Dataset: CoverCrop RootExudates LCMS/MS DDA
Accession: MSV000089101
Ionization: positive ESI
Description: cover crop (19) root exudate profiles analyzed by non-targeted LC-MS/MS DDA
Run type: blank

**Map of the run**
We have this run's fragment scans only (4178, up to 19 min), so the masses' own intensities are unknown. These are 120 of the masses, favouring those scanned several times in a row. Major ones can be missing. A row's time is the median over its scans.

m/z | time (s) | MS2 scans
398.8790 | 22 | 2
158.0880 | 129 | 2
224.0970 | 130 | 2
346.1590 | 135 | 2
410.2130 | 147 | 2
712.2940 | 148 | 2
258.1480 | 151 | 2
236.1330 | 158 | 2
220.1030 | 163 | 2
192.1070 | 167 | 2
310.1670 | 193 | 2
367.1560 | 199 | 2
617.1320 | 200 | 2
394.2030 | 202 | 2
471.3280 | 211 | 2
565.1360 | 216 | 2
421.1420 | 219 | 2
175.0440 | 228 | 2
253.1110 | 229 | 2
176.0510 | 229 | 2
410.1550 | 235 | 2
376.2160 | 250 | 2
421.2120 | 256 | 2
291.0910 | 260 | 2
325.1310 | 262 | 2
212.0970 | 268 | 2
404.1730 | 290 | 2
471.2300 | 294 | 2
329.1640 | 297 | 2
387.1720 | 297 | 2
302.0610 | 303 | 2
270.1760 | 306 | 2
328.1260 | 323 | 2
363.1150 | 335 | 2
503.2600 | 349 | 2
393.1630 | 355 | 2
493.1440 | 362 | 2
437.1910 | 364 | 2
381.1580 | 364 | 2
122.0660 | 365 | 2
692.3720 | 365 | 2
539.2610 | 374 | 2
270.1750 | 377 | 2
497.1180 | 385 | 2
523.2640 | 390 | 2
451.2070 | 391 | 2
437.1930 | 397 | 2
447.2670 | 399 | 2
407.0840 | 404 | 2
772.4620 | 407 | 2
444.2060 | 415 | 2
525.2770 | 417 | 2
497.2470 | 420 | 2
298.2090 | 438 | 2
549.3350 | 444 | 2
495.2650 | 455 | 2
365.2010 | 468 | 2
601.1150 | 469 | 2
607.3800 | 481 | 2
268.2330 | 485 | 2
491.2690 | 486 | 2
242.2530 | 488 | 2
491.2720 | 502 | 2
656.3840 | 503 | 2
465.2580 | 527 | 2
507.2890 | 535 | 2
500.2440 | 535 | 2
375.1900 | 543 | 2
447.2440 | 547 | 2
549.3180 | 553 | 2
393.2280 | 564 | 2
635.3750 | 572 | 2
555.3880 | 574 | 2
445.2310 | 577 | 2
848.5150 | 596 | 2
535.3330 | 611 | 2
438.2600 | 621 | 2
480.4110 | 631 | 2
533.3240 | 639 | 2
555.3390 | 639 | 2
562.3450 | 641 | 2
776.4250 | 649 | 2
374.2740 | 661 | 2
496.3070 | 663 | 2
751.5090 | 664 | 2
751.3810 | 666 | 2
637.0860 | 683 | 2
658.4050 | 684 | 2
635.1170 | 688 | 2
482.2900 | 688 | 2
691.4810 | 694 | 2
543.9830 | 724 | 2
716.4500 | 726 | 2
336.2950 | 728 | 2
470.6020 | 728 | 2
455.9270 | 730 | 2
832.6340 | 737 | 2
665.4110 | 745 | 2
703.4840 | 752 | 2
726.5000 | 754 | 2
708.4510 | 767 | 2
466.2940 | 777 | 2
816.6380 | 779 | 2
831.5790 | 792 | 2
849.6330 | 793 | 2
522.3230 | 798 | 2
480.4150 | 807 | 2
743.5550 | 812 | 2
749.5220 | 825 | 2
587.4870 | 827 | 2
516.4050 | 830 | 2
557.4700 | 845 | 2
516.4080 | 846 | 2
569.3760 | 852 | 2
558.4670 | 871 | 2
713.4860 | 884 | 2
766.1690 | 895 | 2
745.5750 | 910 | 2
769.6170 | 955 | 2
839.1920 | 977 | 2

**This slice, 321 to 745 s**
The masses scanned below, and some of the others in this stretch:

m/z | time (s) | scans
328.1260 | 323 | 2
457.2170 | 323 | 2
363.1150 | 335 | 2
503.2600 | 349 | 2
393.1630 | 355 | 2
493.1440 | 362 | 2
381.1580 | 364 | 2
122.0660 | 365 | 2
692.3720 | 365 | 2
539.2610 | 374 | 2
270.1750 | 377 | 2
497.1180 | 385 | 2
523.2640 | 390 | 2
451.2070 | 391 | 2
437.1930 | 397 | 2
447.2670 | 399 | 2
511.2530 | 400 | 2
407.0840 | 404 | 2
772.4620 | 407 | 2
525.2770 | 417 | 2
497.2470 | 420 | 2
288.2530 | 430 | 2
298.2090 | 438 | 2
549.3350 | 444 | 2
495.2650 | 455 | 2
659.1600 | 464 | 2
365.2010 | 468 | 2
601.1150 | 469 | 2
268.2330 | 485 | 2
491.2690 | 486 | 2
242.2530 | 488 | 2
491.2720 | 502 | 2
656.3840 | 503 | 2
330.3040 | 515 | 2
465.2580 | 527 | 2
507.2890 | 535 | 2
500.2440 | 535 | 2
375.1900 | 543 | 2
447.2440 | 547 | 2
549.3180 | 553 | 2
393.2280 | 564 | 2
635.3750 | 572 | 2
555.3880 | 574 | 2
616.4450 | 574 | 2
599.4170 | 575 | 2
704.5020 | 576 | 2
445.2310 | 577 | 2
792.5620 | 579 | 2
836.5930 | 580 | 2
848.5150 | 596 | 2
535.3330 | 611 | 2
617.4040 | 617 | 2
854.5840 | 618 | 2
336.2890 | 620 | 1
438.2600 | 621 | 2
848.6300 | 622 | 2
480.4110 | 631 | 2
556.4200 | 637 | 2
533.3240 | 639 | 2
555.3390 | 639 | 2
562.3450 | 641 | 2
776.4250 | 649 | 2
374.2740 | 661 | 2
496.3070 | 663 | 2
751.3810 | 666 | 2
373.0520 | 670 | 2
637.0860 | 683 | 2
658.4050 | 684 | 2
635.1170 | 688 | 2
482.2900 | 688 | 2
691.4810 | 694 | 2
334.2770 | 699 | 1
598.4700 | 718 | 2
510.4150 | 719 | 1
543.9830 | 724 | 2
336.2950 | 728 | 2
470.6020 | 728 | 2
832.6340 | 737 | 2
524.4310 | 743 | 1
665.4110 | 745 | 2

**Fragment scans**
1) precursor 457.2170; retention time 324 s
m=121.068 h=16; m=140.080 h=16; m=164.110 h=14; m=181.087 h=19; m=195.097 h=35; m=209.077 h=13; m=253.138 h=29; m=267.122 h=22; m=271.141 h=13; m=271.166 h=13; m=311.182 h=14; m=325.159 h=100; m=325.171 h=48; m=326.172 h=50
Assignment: Best ion formula, uncertain: C21H33N2O9+. This spectrum alone may not be enough to confirm it. Confidence 0.61.
Fragment ions:
- 181.087: C10H13O3+
- 195.097: C6H15N2O5+
- 209.077: C6H13N2O6+
- 253.138: C9H21N2O6+
- 267.122: C14H19O5+
- 271.166: C13H23N2O4+
- 311.182: C12H27N2O7+
- 325.159: C12H25N2O8+

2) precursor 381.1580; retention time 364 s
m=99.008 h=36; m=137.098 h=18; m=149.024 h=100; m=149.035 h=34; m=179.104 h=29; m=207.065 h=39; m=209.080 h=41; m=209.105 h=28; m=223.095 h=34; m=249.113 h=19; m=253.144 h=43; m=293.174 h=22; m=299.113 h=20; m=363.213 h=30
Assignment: Best ion formula, uncertain: C19H25O8+. This spectrum alone may not be enough to confirm it. Confidence 0.52.
Fragment ions:
- 99.008: C4H3O3+
- 149.024: C8H5O3+
- 207.065: C11H11O4+
- 209.080: C11H13O4+
- 223.095: C12H15O4+
- 249.113: C14H17O4+
- 253.144: C14H21O4+
- 293.174: C17H25O4+ loss of C2O4
- 299.113: C14H19O7+ loss of C5H6O

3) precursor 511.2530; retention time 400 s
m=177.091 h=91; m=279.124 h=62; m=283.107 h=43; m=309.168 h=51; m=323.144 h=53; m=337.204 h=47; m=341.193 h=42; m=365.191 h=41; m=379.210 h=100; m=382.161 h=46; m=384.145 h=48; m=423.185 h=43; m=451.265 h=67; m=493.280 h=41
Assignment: Best ion formula, uncertain: C22H35N6O8+. This spectrum alone may not be enough to confirm it. Confidence 0.58.
Possible structures for C22H34N6O8 [M+H]+ (probability):
- CC(NC(=O)C1CCCN1C(=O)CNC(=O)C1CC(O)CN1C(=O)C1CCCN1C(=O)CN)C(=O)O 39%
- other 61%
Fragment ions:
- 177.091: C11H13O2+
- 382.161: C17H24N3O7+
- 423.185: C19H27N4O7+ loss of C3H8N2O

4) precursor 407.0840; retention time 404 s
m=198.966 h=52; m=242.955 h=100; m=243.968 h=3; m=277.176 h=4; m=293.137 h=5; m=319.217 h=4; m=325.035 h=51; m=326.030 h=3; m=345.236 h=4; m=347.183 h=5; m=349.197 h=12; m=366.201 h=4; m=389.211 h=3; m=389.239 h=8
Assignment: Likely inorganic or metal-containing ion. Confidence 0.80.

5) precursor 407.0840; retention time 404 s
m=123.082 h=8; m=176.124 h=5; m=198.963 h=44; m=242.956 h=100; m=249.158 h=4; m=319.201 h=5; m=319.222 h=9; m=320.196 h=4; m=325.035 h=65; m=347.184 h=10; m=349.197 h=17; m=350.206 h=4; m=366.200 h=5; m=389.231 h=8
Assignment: Likely inorganic or metal-containing ion. Confidence 0.80.

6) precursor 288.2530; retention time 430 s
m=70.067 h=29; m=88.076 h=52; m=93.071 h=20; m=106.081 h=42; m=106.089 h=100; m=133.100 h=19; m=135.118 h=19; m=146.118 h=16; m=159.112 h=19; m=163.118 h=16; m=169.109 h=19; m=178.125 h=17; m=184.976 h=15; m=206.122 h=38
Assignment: Best ion formula, uncertain: C16H34NO3+.

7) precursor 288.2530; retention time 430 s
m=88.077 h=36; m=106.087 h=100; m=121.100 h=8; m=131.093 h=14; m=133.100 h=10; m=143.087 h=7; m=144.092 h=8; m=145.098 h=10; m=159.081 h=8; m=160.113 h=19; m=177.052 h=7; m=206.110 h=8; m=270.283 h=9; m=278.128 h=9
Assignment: Best ion formula, uncertain: C16H34NO3+. Confidence 0.86.
Possible structures for C16H33NO3 [M+H]+ (probability):
- Lauryl diethanolamide, CCCCCCCCCCCC(=O)N(CCO)CCO 32%
- N-[2-(2-hydroxyethoxy)ethyl]dodecanamide, CCCCCCCCCCCC(=O)NCCOCCO 5%
- other 63%
Fragment ions:
- 88.077: C4H10NO+
- 106.087: C4H12NO2+
- 121.100: C9H13+
- 133.100: C10H13+

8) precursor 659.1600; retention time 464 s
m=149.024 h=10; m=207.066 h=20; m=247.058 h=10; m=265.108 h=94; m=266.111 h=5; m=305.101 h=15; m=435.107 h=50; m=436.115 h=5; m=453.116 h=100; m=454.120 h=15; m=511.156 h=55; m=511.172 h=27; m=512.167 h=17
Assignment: Best ion formula, uncertain: C29H32NaO16+. Confidence 0.67.
Fragment ions:
- 149.024: C8H5O3+
- 207.066: C11H11O4+
- 265.108: C14H17O5+

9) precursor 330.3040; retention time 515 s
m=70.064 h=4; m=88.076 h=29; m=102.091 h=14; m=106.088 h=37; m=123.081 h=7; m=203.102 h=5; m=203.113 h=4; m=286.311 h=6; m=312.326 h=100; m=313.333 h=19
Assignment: Best ion formula, uncertain: C19H40NO3+.

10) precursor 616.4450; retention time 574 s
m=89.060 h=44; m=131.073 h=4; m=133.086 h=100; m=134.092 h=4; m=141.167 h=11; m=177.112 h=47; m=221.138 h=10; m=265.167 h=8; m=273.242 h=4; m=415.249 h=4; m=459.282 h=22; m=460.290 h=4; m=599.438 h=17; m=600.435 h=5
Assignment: Best ion formula, uncertain: C33H62NO9+. This ion alone may not settle the call. Confidence 0.66.
Fragment ions:
- 265.167: C12H25O6+
- 273.242: C16H33O3+

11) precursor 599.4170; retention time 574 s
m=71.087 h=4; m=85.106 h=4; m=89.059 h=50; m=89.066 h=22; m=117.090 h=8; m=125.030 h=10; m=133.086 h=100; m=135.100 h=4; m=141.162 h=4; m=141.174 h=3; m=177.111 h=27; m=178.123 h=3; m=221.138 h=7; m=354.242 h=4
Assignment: Best ion formula, uncertain: C33H59O9+. A better scan would help confirm this. Confidence 0.83.
Fragment ions:
- 71.087: C5H11+
- 117.090: C6H13O2+

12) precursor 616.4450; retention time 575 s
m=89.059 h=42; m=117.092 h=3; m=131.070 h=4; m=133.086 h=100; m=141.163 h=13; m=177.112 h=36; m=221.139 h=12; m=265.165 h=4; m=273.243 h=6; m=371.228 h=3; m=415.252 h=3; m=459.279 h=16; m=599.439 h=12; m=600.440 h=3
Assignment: Best ion formula, uncertain: C33H62NO9+. This ion alone may not settle the call. Confidence 0.65.
Fragment ions:
- 141.163: C10H21+
- 265.165: C12H25O6+
- 273.243: C16H33O3+

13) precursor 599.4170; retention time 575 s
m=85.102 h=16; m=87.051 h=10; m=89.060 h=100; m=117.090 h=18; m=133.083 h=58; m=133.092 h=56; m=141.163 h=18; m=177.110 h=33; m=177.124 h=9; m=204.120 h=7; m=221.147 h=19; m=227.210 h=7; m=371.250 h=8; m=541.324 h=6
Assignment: Best ion formula, uncertain: C33H59O9+.

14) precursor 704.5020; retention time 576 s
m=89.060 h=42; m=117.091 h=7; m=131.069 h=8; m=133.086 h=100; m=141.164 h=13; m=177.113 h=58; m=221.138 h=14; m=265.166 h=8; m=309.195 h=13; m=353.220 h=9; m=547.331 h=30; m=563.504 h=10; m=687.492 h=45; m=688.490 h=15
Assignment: Best ion formula, uncertain: C37H70NO11+. This spectrum alone may not be enough to confirm it. Confidence 0.53.
Fragment ions:
- 117.091: C6H13O2+
- 131.069: C6H11O3+
- 141.164: C10H21+
- 265.166: C12H25O6+
- 563.504: C36H67O4+

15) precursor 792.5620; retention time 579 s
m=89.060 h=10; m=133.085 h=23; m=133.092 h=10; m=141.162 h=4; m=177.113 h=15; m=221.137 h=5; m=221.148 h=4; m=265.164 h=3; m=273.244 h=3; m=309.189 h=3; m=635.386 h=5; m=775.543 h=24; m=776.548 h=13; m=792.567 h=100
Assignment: Tentatively CCCCCCCCCCOCCOCCOCCOCCOCCOCCOCCOCCOCCOCCOCCOCCOCCOCCO or a related isomer (C38H78O15, [M+NH4]+). Confidence 0.50. Likely class: Organooxygen compounds.
Possible structures for C38H78O15 [M+NH4]+ (probability):
- CCCCCCCCCCOCCOCCOCCOCCOCCOCCOCCOCCOCCOCCOCCOCCOCCOCCO 42%
- other 58%
Fragment ions:
- 89.060: C4H9O2+
- 133.085: C6H13O3+
- 177.113: C8H17O4+
- 221.137: C10H21O5+
- 265.164: C12H25O6+
- 273.244: C16H33O3+
- 309.189: C14H29O7+
- 635.386: C28H59O15+
- 775.543: C38H79O15+ loss of NH3
- 792.567: precursor

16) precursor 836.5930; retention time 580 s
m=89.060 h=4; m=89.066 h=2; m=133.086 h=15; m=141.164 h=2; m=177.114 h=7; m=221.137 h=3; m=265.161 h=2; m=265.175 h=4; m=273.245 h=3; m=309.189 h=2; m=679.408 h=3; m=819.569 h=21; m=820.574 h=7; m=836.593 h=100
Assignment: Composition C40H86NO16+; not identified further. Confidence 0.95.
Fragment ions:
- 89.060: C4H9O2+
- 133.086: C6H13O3+
- 141.164: C10H21+
- 221.137: C10H21O5+
- 265.161: C19H21O+
- 309.189: C14H29O7+
- 679.408: C30H63O16+
- 819.569: C40H83O16+ loss of NH3
- 836.593: precursor

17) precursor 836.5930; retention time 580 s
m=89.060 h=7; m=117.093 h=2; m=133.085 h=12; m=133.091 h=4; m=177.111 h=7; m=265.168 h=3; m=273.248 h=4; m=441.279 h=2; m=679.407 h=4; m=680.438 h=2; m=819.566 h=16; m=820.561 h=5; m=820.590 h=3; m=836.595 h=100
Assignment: Composition C40H86NO16+; not identified further. Confidence 0.99.
Fragment ions:
- 89.060: C4H9O2+
- 133.085: C6H13O3+
- 177.111: C8H17O4+
- 441.279: C31H37O2+
- 679.407: C30H63O16+
- 819.566: C40H83O16+ loss of NH3
- 820.561: C39H82NO16+ loss of CH4
- 836.595: precursor

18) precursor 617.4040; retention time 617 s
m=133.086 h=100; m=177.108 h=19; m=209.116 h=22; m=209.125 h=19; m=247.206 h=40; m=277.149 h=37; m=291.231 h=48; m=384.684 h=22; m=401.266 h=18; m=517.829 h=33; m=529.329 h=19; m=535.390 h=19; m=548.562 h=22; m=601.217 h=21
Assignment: Best ion formula, uncertain: C36H57O8+.

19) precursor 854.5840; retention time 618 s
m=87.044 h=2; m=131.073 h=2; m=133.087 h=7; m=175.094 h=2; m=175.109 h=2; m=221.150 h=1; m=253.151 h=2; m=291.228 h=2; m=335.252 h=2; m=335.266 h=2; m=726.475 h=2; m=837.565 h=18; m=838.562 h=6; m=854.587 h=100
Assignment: Best ion formula, uncertain: C43H84NO15+. This spectrum alone may not be enough to confirm it. Confidence 0.55.
Possible structures for C43H80O15 [M+NH4]+ (probability):
- CCCCCCCCCc1ccc(OCCOCCOCCOCCOCCOCCOCCOCCOCCOCCOCCOCCOCCOCCO)cc1 28%
- other 72%
Fragment ions:
- 87.044: C4H7O2+
- 133.087: C6H13O3+
- 837.565: C43H81O15+ loss of NH3
- 854.587: precursor

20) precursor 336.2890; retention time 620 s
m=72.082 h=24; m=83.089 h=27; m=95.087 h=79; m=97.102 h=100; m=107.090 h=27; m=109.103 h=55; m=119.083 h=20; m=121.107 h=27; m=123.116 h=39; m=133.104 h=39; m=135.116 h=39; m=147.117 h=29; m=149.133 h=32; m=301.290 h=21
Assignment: Best ion formula, uncertain: C21H38NO2+. Much of the strong signal is not assigned to this ion.

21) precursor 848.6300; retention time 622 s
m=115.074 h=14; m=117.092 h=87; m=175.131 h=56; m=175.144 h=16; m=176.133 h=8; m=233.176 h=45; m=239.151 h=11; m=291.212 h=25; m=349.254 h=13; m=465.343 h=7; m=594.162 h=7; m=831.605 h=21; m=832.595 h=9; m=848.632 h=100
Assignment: Likely CC(O)COC(C)COC(C)COC(C)COC(C)COC(C)COC(C)COC(C)COC(C)COC(C)COC(C)COC(C)COC(C)COC(C)CO (C42H86O15, [M+NH4]+). Confidence 0.73.
Possible structures for C42H86O15 [M+NH4]+ (probability):
- CC(O)COC(C)COC(C)COC(C)COC(C)COC(C)COC(C)COC(C)COC(C)COC(C)COC(C)COC(C)COC(C)COC(C)CO 73%
- other 27%
Fragment ions:
- 115.074: C6H11O2+
- 117.092: C6H13O2+
- 175.131: C9H19O3+
- 233.176: C12H25O4+
- 291.212: C22H27+
- 349.254: C25H33O+
- 465.343: C24H49O8+
- 831.605: C42H87O15+ loss of NH3
- 832.595: C41H86NO15+ loss of CH4
- 848.632: precursor

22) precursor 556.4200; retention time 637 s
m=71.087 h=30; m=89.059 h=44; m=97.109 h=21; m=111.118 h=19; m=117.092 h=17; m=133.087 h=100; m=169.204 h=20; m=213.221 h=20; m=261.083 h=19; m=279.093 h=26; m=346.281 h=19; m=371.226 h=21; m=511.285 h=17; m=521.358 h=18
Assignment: Best ion formula, uncertain: C31H58NO7+.

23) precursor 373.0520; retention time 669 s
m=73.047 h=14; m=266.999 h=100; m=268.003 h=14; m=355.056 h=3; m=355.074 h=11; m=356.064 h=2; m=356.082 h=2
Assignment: Likely siloxane background ion. Confidence 0.95.

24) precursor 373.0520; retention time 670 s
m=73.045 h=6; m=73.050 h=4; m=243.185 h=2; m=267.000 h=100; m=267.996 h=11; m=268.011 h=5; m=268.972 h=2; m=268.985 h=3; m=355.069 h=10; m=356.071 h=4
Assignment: Likely siloxane background ion. Confidence 0.95.

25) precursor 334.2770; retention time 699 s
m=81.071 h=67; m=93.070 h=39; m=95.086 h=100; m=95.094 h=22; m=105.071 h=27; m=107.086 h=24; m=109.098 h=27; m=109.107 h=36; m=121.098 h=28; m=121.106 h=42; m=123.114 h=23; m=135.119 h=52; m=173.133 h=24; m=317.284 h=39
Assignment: Best ion formula, uncertain: C21H36NO2+. Confidence 0.85.
Fragment ions:
- 81.071: C6H9+
- 93.070: C7H9+
- 95.086: C7H11+
- 105.071: C8H9+
- 107.086: C8H11+
- 173.133: C13H17+

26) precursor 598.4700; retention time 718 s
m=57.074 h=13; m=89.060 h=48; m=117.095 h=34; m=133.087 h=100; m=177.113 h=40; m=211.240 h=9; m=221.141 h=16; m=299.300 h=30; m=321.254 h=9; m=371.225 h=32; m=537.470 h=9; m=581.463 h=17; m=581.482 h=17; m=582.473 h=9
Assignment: Best ion formula, uncertain: C34H64NO7+. Confidence 0.54.
Fragment ions:
- 211.240: C15H31+

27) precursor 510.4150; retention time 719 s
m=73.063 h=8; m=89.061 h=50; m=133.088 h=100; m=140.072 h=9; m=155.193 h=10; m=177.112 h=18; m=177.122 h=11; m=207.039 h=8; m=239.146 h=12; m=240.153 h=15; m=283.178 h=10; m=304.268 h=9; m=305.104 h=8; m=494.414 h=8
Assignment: Best ion formula, uncertain: C30H56NO5+. Confidence 0.57.
Fragment ions:
- 140.072: C7H10NO2+

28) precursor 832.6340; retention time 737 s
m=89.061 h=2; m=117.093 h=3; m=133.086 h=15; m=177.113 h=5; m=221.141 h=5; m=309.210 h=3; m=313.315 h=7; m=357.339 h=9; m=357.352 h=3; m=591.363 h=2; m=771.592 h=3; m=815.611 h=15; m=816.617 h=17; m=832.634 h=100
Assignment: Composition C42H90NO14+; not identified further. Confidence 0.97. Likely class: Organooxygen compounds.
Fragment ions:
- 89.061: C4H9O2+
- 133.086: C6H13O3+
- 177.113: C8H17O4+
- 357.352: C26H45+
- 591.363: C26H55O14+
- 815.611: C42H87O14+ loss of NH3
- 832.634: precursor

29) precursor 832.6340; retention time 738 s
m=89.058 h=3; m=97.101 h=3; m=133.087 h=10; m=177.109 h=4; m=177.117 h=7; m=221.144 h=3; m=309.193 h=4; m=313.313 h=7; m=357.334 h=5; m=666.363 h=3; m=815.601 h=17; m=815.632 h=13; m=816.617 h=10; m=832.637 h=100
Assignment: Best ion formula, uncertain: C42H90NO14+.

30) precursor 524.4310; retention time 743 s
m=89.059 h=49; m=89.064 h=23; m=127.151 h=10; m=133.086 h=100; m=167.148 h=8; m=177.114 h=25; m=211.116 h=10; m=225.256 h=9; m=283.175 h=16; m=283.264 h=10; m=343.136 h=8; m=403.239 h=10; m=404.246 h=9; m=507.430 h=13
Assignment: Best ion formula, uncertain: C31H58NO5+. Confidence 0.57.
Fragment ions:
- 225.256: C16H33+
- 283.264: C18H35O2+

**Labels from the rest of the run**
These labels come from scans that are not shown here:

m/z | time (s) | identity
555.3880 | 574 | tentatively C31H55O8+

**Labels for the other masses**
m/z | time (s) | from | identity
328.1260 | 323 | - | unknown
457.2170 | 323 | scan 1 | tentatively C21H33N2O9+
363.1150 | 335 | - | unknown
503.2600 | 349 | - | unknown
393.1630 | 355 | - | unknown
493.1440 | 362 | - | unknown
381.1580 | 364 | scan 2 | tentatively C19H25O8+
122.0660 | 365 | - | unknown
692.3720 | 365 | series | likely an ethoxylated polymer, in a series with steps of C2H4O
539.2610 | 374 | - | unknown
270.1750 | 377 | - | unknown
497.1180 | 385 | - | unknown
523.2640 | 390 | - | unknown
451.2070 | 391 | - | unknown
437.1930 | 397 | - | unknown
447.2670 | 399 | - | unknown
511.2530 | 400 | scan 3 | tentatively C22H35N6O8+
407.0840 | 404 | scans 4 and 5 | probably an inorganic or metal-containing ion
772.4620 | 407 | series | likely an ethoxylated polymer, in a series with steps of C2H4O
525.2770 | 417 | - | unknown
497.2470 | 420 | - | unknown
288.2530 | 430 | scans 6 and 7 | tentatively C16H34NO3+
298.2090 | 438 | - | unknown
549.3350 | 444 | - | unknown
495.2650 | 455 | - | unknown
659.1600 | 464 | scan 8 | tentatively C29H32NaO16+
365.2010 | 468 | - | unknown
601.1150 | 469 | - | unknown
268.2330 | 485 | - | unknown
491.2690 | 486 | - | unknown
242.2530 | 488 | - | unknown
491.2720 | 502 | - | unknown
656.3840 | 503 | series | likely an ethoxylated polymer, in a series with steps of C2H4O
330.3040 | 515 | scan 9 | tentatively C19H40NO3+
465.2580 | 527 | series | likely an ethoxylated polymer, in a series with steps of C2H4O
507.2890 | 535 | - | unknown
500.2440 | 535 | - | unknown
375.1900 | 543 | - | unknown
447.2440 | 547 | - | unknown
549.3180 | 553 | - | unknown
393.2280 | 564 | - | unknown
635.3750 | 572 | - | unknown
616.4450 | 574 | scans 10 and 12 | tentatively C33H62NO9+
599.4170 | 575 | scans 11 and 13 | tentatively C33H59O9+
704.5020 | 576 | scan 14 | tentatively C37H70NO11+
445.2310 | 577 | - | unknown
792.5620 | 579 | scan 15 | tentatively CCCCCCCCCCOCCOCCOCCOCCOCCOCCOCCOCCOCCOCCOCCOCCOCCOCCO or an isomer, C38H78O15 [M+NH4]+, usually a lab contaminant
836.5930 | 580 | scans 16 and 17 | C40H86NO16+
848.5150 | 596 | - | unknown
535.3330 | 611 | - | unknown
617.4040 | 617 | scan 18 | tentatively C36H57O8+
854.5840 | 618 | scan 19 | tentatively C43H84NO15+
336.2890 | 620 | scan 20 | tentatively C21H38NO2+ (the spectrum may be mixed)
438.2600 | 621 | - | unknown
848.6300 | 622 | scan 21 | likely CC(O)COC(C)COC(C)COC(C)COC(C)COC(C)COC(C)COC(C)COC(C)COC(C)COC(C)COC(C)COC(C)COC(C)CO, C42H86O15 [M+NH4]+, usually a lab contaminant
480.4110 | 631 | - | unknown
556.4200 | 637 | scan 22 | tentatively C31H58NO7+
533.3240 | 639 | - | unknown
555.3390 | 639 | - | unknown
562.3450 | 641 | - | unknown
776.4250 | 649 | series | likely an ethoxylated polymer, in a series with steps of C2H4O
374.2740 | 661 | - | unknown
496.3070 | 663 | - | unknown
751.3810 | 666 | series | likely an ethoxylated polymer, in a series with steps of C2H4O
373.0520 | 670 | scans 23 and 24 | probably a siloxane background ion
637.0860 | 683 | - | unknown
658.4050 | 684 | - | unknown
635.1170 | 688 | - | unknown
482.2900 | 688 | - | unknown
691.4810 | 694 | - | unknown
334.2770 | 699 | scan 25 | tentatively C21H36NO2+
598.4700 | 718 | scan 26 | tentatively C34H64NO7+
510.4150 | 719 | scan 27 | tentatively C30H56NO5+
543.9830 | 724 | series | likely an ethoxylated polymer, in a series with steps of C2H4O
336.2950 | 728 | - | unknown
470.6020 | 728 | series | likely an ethoxylated polymer, in a series with steps of C2H4O
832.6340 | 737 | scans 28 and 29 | C42H90NO14+
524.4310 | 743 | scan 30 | tentatively C31H58NO5+
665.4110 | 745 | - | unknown